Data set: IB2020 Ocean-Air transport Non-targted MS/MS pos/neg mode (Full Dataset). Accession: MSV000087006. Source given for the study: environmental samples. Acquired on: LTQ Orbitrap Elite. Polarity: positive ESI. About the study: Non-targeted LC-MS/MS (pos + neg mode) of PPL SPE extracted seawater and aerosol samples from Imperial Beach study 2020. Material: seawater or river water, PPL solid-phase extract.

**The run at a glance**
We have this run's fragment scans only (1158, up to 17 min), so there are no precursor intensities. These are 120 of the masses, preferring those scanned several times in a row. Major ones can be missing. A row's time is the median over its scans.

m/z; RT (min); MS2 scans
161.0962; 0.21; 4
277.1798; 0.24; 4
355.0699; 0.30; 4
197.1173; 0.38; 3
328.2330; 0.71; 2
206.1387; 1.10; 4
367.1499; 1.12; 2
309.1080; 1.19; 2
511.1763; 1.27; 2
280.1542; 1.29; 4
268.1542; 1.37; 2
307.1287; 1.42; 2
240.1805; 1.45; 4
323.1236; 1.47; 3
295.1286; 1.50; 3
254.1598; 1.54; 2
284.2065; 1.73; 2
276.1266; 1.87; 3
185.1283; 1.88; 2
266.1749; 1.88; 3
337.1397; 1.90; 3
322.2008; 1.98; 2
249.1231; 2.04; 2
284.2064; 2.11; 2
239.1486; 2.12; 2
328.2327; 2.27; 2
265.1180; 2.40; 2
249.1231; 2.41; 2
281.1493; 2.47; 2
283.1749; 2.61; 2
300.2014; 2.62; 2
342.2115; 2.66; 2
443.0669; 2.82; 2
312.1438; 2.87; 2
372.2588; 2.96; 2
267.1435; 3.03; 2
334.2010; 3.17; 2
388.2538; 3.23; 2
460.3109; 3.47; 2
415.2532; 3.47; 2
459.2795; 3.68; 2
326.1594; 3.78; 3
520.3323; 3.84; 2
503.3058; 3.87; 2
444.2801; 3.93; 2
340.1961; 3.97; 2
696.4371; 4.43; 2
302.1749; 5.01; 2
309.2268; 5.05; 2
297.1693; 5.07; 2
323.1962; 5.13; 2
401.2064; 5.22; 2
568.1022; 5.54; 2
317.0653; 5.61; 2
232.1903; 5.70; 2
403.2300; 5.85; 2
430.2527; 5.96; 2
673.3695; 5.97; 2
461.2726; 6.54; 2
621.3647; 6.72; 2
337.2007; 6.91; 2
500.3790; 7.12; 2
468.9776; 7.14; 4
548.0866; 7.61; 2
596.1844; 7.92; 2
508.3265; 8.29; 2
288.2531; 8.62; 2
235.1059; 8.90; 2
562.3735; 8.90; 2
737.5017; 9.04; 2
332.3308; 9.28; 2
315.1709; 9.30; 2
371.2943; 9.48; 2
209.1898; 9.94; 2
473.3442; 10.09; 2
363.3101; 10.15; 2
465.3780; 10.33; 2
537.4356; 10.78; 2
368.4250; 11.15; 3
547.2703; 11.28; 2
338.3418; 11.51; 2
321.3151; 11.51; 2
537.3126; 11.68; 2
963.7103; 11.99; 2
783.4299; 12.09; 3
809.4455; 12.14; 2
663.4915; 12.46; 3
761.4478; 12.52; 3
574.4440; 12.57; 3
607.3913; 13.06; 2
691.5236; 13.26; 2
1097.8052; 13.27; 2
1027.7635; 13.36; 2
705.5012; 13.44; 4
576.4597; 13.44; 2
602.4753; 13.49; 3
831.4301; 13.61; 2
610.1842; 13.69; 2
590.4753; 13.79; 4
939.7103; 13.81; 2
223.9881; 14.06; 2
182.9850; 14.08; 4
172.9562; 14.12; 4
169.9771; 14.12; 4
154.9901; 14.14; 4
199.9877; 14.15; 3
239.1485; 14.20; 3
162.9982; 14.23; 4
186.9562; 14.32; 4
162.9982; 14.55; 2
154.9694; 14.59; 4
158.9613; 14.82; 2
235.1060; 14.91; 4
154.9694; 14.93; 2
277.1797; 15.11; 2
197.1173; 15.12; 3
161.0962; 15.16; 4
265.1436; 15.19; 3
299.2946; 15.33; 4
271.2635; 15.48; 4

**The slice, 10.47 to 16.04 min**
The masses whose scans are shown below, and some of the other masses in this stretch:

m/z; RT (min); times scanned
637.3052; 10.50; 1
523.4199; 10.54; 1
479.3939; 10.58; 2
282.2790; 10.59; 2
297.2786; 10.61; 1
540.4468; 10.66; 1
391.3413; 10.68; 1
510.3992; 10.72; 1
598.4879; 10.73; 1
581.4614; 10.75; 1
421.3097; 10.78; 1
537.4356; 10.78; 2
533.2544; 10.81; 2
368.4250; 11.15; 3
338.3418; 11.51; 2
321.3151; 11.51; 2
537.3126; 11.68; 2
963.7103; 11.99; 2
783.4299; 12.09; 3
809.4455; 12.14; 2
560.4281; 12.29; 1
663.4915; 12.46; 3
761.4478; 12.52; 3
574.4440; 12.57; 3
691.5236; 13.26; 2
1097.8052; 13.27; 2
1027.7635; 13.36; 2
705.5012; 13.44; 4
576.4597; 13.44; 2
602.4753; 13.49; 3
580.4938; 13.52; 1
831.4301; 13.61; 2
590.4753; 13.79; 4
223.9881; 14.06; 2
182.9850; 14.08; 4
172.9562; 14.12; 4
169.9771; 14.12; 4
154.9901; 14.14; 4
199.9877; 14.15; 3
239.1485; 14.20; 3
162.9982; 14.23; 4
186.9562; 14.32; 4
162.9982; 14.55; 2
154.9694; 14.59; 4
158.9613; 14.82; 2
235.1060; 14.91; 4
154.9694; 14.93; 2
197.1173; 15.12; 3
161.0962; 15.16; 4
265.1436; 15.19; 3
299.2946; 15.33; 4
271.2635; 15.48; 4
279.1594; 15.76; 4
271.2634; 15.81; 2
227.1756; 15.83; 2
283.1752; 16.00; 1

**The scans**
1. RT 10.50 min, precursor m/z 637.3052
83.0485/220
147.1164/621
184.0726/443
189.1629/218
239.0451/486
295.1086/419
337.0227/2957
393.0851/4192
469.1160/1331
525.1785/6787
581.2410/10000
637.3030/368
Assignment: Tentatively CC(C)(C)c1ccc(OP2(=O)OCC3(CO2)COP(=O)(Oc2ccc(C(C)(C)C)cc2C(C)(C)C)OC3)c(C(C)(C)C)c1 (C33H50O8P2, [M+H]+). This scan alone may not settle the call. Confidence 0.60.
Structure candidates for C33H50O8P2 [M+H]+, most likely first: 60% CC(C)(C)c1ccc(OP2(=O)OCC3(CO2)COP(=O)(Oc2ccc(C(C)(C)C)cc2C(C)(C)C)OC3)c(C(C)(C)C)c1; 40% not listed
Peak assignments: m/z 147.1164 C11H15+; m/z 239.0451 C11H12O4P+; m/z 295.1086 C15H20O4P+; m/z 337.0227 C11H15O8P2+; m/z 393.0851 C15H23O8P2+; m/z 469.1160 C21H27O8P2+; m/z 525.1785 C25H35O8P2+; m/z 581.2410 C29H43O8P2+ loss of C4H8; m/z 637.3030 precursor

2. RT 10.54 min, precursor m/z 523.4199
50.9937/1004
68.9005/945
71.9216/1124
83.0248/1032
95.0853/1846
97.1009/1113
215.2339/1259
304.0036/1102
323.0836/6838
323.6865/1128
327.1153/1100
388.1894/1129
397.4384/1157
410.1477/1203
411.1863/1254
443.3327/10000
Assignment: Tentative composition C28H59O8+. This scan alone may not settle the call.

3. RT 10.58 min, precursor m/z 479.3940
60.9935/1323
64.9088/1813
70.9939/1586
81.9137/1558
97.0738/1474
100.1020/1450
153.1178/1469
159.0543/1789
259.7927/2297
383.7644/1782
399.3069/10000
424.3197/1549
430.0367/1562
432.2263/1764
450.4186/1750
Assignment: Ion formula C26H55O7+; adduct and structure open. This scan alone may not settle the call.

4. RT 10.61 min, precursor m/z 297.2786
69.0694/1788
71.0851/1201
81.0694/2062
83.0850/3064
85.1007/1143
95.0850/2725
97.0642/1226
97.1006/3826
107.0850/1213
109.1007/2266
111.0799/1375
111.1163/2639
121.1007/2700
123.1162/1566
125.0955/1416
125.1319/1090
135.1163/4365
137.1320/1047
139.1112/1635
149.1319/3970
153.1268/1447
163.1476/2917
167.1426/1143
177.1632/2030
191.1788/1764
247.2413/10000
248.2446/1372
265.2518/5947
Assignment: C19H37O2+; most likely C19H36O2 as [M+H]+. No structure assigned. Confidence 0.96. Class: Fatty Acyls.
Peak assignments: m/z 69.0694 C5H9+; m/z 71.0851 C5H11+; m/z 81.0694 C6H9+; m/z 83.0850 C6H11+; m/z 85.1007 C6H13+; m/z 95.0850 C7H11+; m/z 97.0642 C6H9O+; m/z 97.1006 C7H13+; m/z 107.0850 C8H11+; m/z 109.1007 C8H13+; m/z 111.0799 C7H11O+; m/z 111.1163 C8H15+; m/z 121.1007 C9H13+; m/z 123.1162 C9H15+; m/z 125.0955 C8H13O+; m/z 125.1319 C9H17+; m/z 135.1163 C10H15+; m/z 137.1320 C10H17+; m/z 139.1112 C9H15O+; m/z 149.1319 C11H17+; m/z 153.1268 C10H17O+; m/z 163.1476 C12H19+; m/z 167.1426 C11H19O+; m/z 247.2413 C18H31+; m/z 265.2518 C18H33O+ loss of CH4O

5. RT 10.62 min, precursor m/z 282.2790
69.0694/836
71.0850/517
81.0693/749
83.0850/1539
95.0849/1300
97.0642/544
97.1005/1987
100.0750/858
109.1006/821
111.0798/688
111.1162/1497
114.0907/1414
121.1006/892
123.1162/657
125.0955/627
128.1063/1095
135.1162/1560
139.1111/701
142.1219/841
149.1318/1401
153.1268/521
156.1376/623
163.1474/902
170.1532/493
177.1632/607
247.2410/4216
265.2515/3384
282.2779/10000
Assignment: A weak lead: FA 18:1 amide, C18H35NO, [M+H]+. Confidence 0.53.
Peak assignments: m/z 69.0694 C5H9+; m/z 71.0850 C5H11+; m/z 81.0693 C6H9+; m/z 83.0850 C6H11+; m/z 95.0849 C7H11+; m/z 97.0642 C6H9O+; m/z 97.1005 C7H13+; m/z 100.0750 C5H10NO+; m/z 109.1006 C8H13+; m/z 111.0798 C7H11O+; m/z 111.1162 C8H15+; m/z 114.0907 C6H12NO+; m/z 121.1006 C9H13+; m/z 123.1162 C9H15+; m/z 125.0955 C8H13O+; m/z 128.1063 C7H14NO+; m/z 135.1162 C10H15+; m/z 139.1111 C9H15O+; m/z 142.1219 C8H16NO+; m/z 149.1318 C11H17+; m/z 153.1268 C10H17O+; m/z 156.1376 C9H18NO+; m/z 170.1532 C10H20NO+; m/z 247.2410 C18H31+ loss of H2O + NH3; m/z 265.2515 C18H33O+ loss of NH3; m/z 282.2779 precursor

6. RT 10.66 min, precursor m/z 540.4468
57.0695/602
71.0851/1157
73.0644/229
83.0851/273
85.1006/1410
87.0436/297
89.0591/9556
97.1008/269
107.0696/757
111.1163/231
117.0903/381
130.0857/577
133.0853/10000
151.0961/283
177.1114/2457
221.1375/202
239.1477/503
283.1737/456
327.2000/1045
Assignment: [M+NH4]+ of C28H58O8; a weak lead is CCCCCCCCCCCCCCOCCOCCOCCOCCOCCOCCOCCO or something close to it. Confidence 0.58. Class: Organooxygen compounds.
Peak assignments: m/z 57.0695 C4H9+; m/z 71.0851 C5H11+; m/z 85.1006 C6H13+; m/z 107.0696 C4H11O3+; m/z 239.1477 C10H23O6+; m/z 283.1737 C12H27O7+; m/z 327.2000 C14H31O8+

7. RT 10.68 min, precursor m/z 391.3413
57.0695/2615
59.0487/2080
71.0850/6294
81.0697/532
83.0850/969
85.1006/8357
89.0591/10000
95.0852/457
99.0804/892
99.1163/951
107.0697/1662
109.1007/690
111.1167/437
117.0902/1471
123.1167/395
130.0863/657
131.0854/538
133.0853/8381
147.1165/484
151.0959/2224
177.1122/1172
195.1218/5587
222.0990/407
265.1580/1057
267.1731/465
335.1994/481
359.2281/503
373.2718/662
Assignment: [M+H]+ of C22H46O5; a weak lead is 2-[2-[2-(2-tetradecoxyethoxy)ethoxy]ethoxy]ethanol, CCCCCCCCCCCCCCOCCOCCOCCOCCO or something close to it. Confidence 0.62. Class: Organooxygen compounds.
Peak assignments: m/z 57.0695 C4H9+; m/z 59.0487 C3H7O+; m/z 71.0850 C5H11+; m/z 81.0697 C6H9+; m/z 83.0850 C6H11+; m/z 85.1006 C6H13+; m/z 95.0852 C7H11+; m/z 99.0804 C6H11O+; m/z 99.1163 C7H15+; m/z 107.0697 C4H11O3+; m/z 109.1007 C8H13+; m/z 111.1167 C8H15+; m/z 117.0902 C6H13O2+; m/z 131.0854 C10H11+; m/z 147.1165 C11H15+; m/z 151.0959 C6H15O4+; m/z 195.1218 C8H19O5+

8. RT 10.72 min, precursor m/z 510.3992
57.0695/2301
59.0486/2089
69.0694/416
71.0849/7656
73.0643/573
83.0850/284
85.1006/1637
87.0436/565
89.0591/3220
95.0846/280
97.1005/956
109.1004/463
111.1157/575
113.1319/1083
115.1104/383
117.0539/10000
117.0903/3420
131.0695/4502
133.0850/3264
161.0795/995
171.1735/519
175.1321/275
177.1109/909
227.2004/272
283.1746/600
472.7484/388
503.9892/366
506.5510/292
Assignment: C26H56NO8+; most likely C26H52O8 as [M+NH4]+. No structure assigned. Confidence 0.98. Class: Carboxylic acids and derivatives.
Structure candidates for C26H52O8 [M+NH4]+, most likely first: 44% CCCCCCCCCCCCCOCCOCCOCCOCCOCCOCC(=O)OC; 5% CCCCCCCCCCCCCOCCOCCOCCOCCOCCOCCC(=O)O; 51% not listed
Peak assignments: m/z 57.0695 C4H9+; m/z 59.0486 C3H7O+; m/z 69.0694 C5H9+; m/z 71.0849 C5H11+; m/z 73.0643 C4H9O+; m/z 85.1006 C6H13+; m/z 87.0436 C4H7O2+; m/z 89.0591 C4H9O2+; m/z 97.1005 C7H13+; m/z 109.1004 C8H13+; m/z 111.1157 C8H15+; m/z 113.1319 C8H17+; m/z 117.0539 C5H9O3+; m/z 117.0903 C6H13O2+; m/z 131.0695 C6H11O3+; m/z 133.0850 C6H13O3+; m/z 161.0795 C7H13O4+; m/z 171.1735 C11H23O+; m/z 177.1109 C8H17O4+; m/z 283.1746 C12H27O7+

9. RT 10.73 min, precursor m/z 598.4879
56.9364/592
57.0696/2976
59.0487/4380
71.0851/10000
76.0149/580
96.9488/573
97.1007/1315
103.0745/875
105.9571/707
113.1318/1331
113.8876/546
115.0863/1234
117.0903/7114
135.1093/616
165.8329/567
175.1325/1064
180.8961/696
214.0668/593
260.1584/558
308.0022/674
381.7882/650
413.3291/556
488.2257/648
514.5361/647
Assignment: C31H68NO9+; most likely C31H64O9 as [M+NH4]+. No structure assigned. Confidence 0.87. Class: Organooxygen compounds.
Peak assignments: m/z 57.0696 C4H9+; m/z 59.0487 C3H7O+; m/z 71.0851 C5H11+; m/z 97.1007 C7H13+; m/z 103.0745 C5H11O2+; m/z 113.1318 C8H17+; m/z 117.0903 C6H13O2+; m/z 175.1325 C9H19O3+

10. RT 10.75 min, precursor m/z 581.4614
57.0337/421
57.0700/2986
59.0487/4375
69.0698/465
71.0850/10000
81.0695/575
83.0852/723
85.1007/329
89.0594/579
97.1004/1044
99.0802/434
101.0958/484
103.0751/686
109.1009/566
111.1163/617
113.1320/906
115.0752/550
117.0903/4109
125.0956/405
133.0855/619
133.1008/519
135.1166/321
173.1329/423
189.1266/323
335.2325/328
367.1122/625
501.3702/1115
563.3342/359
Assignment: Elutes with scan 9, and together they fit one molecule, C31H64O9, as [M+NH4]+ there and [M+H]+ here. That would make the ion C31H65O9+.
Peak assignments: m/z 57.0337 C3H5O+; m/z 57.0700 C4H9+; m/z 59.0487 C3H7O+; m/z 69.0698 C5H9+; m/z 71.0850 C5H11+; m/z 81.0695 C6H9+; m/z 83.0852 C6H11+; m/z 97.1004 C7H13+; m/z 99.0802 C6H11O+; m/z 101.0958 C6H13O+; m/z 103.0751 C5H11O2+; m/z 109.1009 C8H13+; m/z 111.1163 C8H15+; m/z 113.1320 C8H17+; m/z 115.0752 C6H11O2+; m/z 117.0903 C6H13O2+; m/z 125.0956 C8H13O+; m/z 133.1008 C10H13+

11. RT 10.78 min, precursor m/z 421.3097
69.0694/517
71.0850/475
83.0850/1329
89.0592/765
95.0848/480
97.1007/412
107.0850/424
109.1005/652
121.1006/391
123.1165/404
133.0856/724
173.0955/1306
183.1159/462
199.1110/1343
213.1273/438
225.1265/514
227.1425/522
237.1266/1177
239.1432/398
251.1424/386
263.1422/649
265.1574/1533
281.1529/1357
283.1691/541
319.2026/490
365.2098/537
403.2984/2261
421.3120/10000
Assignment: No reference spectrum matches. No formula scored well. Losses from the precursor: H2O to 403.2984. Low-mass fragments fit 133.0856 C6H13O3+, 123.1165 C9H15+, 121.1006 C9H13+, 109.1005 C8H13+, 107.0850 C8H11+, 97.1007 C7H13+, 95.0848 C7H11+, 89.0592 C4H9O2+, 83.0850 C6H11+, 71.0850 C5H11+, 69.0694 C5H9+. Often a marker: 133.0856 (polyethylene glycol unit), 89.0592 (polyethylene glycol unit); isomers are possible.

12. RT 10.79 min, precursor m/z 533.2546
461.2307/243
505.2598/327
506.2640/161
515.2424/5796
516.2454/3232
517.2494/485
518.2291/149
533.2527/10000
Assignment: Tentative composition C33H33N4O3+. Confidence 0.60.
Peak assignments: m/z 461.2307 C30H29N4O+ loss of C3H4O2; m/z 515.2424 C33H31N4O2+ loss of H2O; m/z 533.2527 precursor

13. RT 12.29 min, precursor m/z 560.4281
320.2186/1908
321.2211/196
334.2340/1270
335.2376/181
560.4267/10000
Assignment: C32H59NNaO5+; most likely C32H59NO5 as [M+Na]+. No structure assigned. Confidence 0.96. Class: Carboxylic acids and derivatives.
Structure candidates for C32H59NO5 [M+Na]+, most likely first: 25% 2-[8-[(Z)-tetradec-9-enoyl]oxyhexadecanoylamino]acetic acid, CCCCC=CCCCCCCCC(=O)OC(CCCCCCCC)CCCCCCC(=O)NCC(=O)O; 5% CC(C)CCCCCCC=CCCC(=O)OC(CCCCCCCCCCC(C)C)CC(=O)NCC(=O)O (in silico); 70% not listed
Peak assignments: m/z 320.2186 C17H31NNaO3+; m/z 334.2340 C18H33NNaO3+; m/z 560.4267 precursor

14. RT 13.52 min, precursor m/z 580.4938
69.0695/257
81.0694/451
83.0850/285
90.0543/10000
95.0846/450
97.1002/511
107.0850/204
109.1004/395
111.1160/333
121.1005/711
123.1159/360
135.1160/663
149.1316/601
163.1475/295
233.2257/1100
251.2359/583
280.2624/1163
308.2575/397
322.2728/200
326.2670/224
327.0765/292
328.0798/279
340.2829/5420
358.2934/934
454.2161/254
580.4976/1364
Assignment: C35H66NO5+; most likely C35H65NO5 as [M+H]+. No structure assigned. Confidence 0.98. Class: Carboxylic acids and derivatives.
Structure candidates for C35H65NO5 [M+H]+, most likely first: 46% COC(=O)CNC(=O)CC(CCCCCCCCCCCC(C)C)OC(=O)CCC=CCCCCCCCC(C)C; 54% not listed
Peak assignments: m/z 81.0694 C6H9+; m/z 90.0543 C3H8NO2+; m/z 95.0846 C7H11+; m/z 97.1002 C7H13+; m/z 121.1005 C9H13+; m/z 135.1160 C10H15+; m/z 149.1316 C11H17+; m/z 233.2257 C17H29+; m/z 251.2359 C17H31O+; m/z 280.2624 C18H34NO+; m/z 340.2829 C20H38NO3+; m/z 358.2934 C20H40NO4+; m/z 580.4976 precursor

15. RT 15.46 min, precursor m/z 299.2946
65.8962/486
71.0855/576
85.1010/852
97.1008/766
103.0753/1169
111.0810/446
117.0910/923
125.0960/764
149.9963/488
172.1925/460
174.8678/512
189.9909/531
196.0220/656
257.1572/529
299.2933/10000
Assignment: C19H39O2+; most likely C19H38O2 as [M+H]+. No structure assigned. Confidence 0.86.
Structure candidates for C19H38O2 [M+H]+, most likely first: 36% Methyl stearate, CCCCCCCCCCCCCCCCCC(=O)OC; 4% Tetradecyl pentanoate, CCCCCCCCCCCCCCOC(=O)CCCC; 60% not listed
Peak assignments: m/z 71.0855 C5H11+; m/z 85.1010 C6H13+; m/z 97.1008 C7H13+; m/z 103.0753 C5H11O2+; m/z 111.0810 C7H11O+; m/z 117.0910 C6H13O2+; m/z 125.0960 C8H13O+; m/z 299.2933 precursor

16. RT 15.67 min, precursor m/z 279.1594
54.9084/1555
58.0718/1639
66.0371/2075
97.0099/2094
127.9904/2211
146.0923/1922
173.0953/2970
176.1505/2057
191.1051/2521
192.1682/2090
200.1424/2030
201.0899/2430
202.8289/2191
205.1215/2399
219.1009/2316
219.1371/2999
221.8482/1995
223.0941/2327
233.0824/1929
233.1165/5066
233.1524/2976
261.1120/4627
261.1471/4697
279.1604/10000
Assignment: Tentative composition C16H23O4+. Confidence 0.84.
Peak assignments: m/z 173.0953 C12H13O+; m/z 191.1051 C12H15O2+ loss of C4H8O2; m/z 201.0899 C13H13O2+; m/z 205.1215 C13H17O2+ loss of C3H6O2; m/z 219.1009 C13H15O3+ loss of C3H8O; m/z 219.1371 C14H19O2+ loss of C2H4O2; m/z 233.1165 C14H17O3+ loss of C2H6O; m/z 233.1524 C15H21O2+ loss of CH2O2; m/z 261.1471 C16H21O3+ loss of H2O; m/z 279.1604 precursor

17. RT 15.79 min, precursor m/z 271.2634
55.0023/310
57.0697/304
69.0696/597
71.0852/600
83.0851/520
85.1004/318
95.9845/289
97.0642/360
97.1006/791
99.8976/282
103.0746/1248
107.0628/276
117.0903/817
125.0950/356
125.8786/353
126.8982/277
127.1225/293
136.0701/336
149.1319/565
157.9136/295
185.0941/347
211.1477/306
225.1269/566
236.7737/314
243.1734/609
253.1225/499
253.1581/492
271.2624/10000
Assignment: Tentative composition C17H35O2+. Confidence 0.79.
Peak assignments: m/z 57.0697 C4H9+; m/z 69.0696 C5H9+; m/z 71.0852 C5H11+; m/z 83.0851 C6H11+; m/z 85.1004 C6H13+; m/z 97.0642 C6H9O+; m/z 97.1006 C7H13+; m/z 103.0746 C5H11O2+; m/z 117.0903 C6H13O2+; m/z 125.0950 C8H13O+; m/z 149.1319 C11H17+; m/z 271.2624 precursor

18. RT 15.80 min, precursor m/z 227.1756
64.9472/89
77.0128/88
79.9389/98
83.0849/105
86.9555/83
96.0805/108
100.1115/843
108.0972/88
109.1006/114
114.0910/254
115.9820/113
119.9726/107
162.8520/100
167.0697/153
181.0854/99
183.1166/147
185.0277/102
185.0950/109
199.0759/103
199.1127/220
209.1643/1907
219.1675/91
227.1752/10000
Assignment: Ion formula C12H23N2O2+; adduct and structure open. This scan alone may not settle the call. Confidence 0.97.
Peak assignments: m/z 77.0128 C4HN2+; m/z 83.0849 C6H11+; m/z 96.0805 C6H10N+; m/z 100.1115 C6H14N+; m/z 109.1006 C8H13+; m/z 114.0910 C6H12NO+; m/z 209.1643 C12H21N2O+ loss of H2O; m/z 227.1752 precursor

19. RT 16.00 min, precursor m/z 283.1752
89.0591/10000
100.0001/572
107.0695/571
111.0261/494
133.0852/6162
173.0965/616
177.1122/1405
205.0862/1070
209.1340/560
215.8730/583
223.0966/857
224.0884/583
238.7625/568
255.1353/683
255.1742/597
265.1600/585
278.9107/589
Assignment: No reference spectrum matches. Ranked ion formulas (unconfirmed): C12H27O7+, score 0.52. If right, neutral C12H26O7, [M+H]+. If C12H27O7+: fragments: 177.1122 C8H17O4+, 133.0852 C6H13O3+, 107.0695 C4H11O3+, 89.0591 C4H9O2+.

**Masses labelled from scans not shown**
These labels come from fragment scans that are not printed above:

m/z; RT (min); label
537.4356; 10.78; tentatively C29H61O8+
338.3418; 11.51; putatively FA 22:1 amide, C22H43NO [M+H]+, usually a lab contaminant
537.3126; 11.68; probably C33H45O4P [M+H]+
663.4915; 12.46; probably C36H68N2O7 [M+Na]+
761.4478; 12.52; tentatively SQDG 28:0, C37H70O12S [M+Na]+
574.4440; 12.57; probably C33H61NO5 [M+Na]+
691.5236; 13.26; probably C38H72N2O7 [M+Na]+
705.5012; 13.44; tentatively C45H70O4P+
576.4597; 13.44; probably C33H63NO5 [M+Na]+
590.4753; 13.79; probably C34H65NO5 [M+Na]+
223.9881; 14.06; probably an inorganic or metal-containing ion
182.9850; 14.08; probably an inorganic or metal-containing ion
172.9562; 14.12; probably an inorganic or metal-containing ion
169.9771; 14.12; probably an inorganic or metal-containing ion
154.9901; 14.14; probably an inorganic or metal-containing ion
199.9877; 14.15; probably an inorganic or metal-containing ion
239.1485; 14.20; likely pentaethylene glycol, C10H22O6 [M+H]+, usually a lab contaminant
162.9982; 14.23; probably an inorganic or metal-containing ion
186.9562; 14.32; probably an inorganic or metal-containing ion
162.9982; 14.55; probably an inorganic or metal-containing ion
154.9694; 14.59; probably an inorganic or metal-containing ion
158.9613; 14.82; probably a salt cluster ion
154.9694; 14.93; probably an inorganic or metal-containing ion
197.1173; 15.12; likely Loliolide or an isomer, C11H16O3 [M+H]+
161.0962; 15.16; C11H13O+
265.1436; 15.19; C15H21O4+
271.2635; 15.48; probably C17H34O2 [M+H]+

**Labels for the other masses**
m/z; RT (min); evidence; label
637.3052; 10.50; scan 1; tentatively CC(C)(C)c1ccc(OP2(=O)OCC3(CO2)COP(=O)(Oc2ccc(C(C)(C)C)cc2C(C)(C)C)OC3)c(C(C)(C)C)c1, C33H50O8P2 [M+H]+, usually a lab contaminant
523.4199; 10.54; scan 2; tentatively C28H59O8+
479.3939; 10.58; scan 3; probably C26H55O7+
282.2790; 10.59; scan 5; tentatively FA 18:1 amide, C18H35NO [M+H]+, usually a lab contaminant
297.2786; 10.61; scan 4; probably C19H36O2 [M+H]+
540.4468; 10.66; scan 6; tentatively CCCCCCCCCCCCCCOCCOCCOCCOCCOCCOCCOCCO or an isomer, C28H58O8 [M+NH4]+, usually a lab contaminant
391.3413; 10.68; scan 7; tentatively 2-[2-[2-(2-tetradecoxyethoxy)ethoxy]ethoxy]ethanol or an isomer, C22H46O5 [M+H]+, usually a lab contaminant
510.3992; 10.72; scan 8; probably C26H52O8 [M+NH4]+
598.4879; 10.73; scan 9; probably C31H64O9 [M+NH4]+
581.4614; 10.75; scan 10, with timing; probably [M+H]+ of the molecule that gives 598.4879 (C31H64O9)
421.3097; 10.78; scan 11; unassigned
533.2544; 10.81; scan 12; tentatively C33H33N4O3+
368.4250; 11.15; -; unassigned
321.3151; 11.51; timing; probably [M+H-NH3]+ of the molecule that gives 338.3418 (putatively FA 22:1 amide), usually a lab contaminant
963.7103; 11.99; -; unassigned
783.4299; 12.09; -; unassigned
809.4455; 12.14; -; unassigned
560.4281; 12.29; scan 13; probably C32H59NO5 [M+Na]+
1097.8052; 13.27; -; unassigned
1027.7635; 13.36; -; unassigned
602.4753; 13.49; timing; probably [M+Na]+ of the molecule that gives 580.4938 (C35H65NO5)
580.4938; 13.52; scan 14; probably C35H65NO5 [M+H]+
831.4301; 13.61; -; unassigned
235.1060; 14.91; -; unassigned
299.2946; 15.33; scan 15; probably C19H38O2 [M+H]+
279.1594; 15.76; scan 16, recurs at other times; tentatively C16H23O4+ (perhaps background, or a peak's tail)
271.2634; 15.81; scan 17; tentatively C17H35O2+
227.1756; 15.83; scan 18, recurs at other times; probably C12H23N2O2+ (perhaps background, or a peak's tail)
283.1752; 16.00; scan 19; unassigned

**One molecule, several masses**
- At 10.73 min, 2 masses probably come from one molecule, C31H64O9: 598.4879 [M+NH4]+ and 581.4614 [M+H]+.
- At 11.51 min, 2 masses probably come from one molecule, putatively FA 22:1 amide (C22H43NO), usually a lab contaminant: 338.3418 [M+H]+ and 321.3151 [M+H-NH3]+.
- At 13.52 min, 2 masses probably come from one molecule, C35H65NO5: 580.4938 [M+H]+ and 602.4753 [M+Na]+.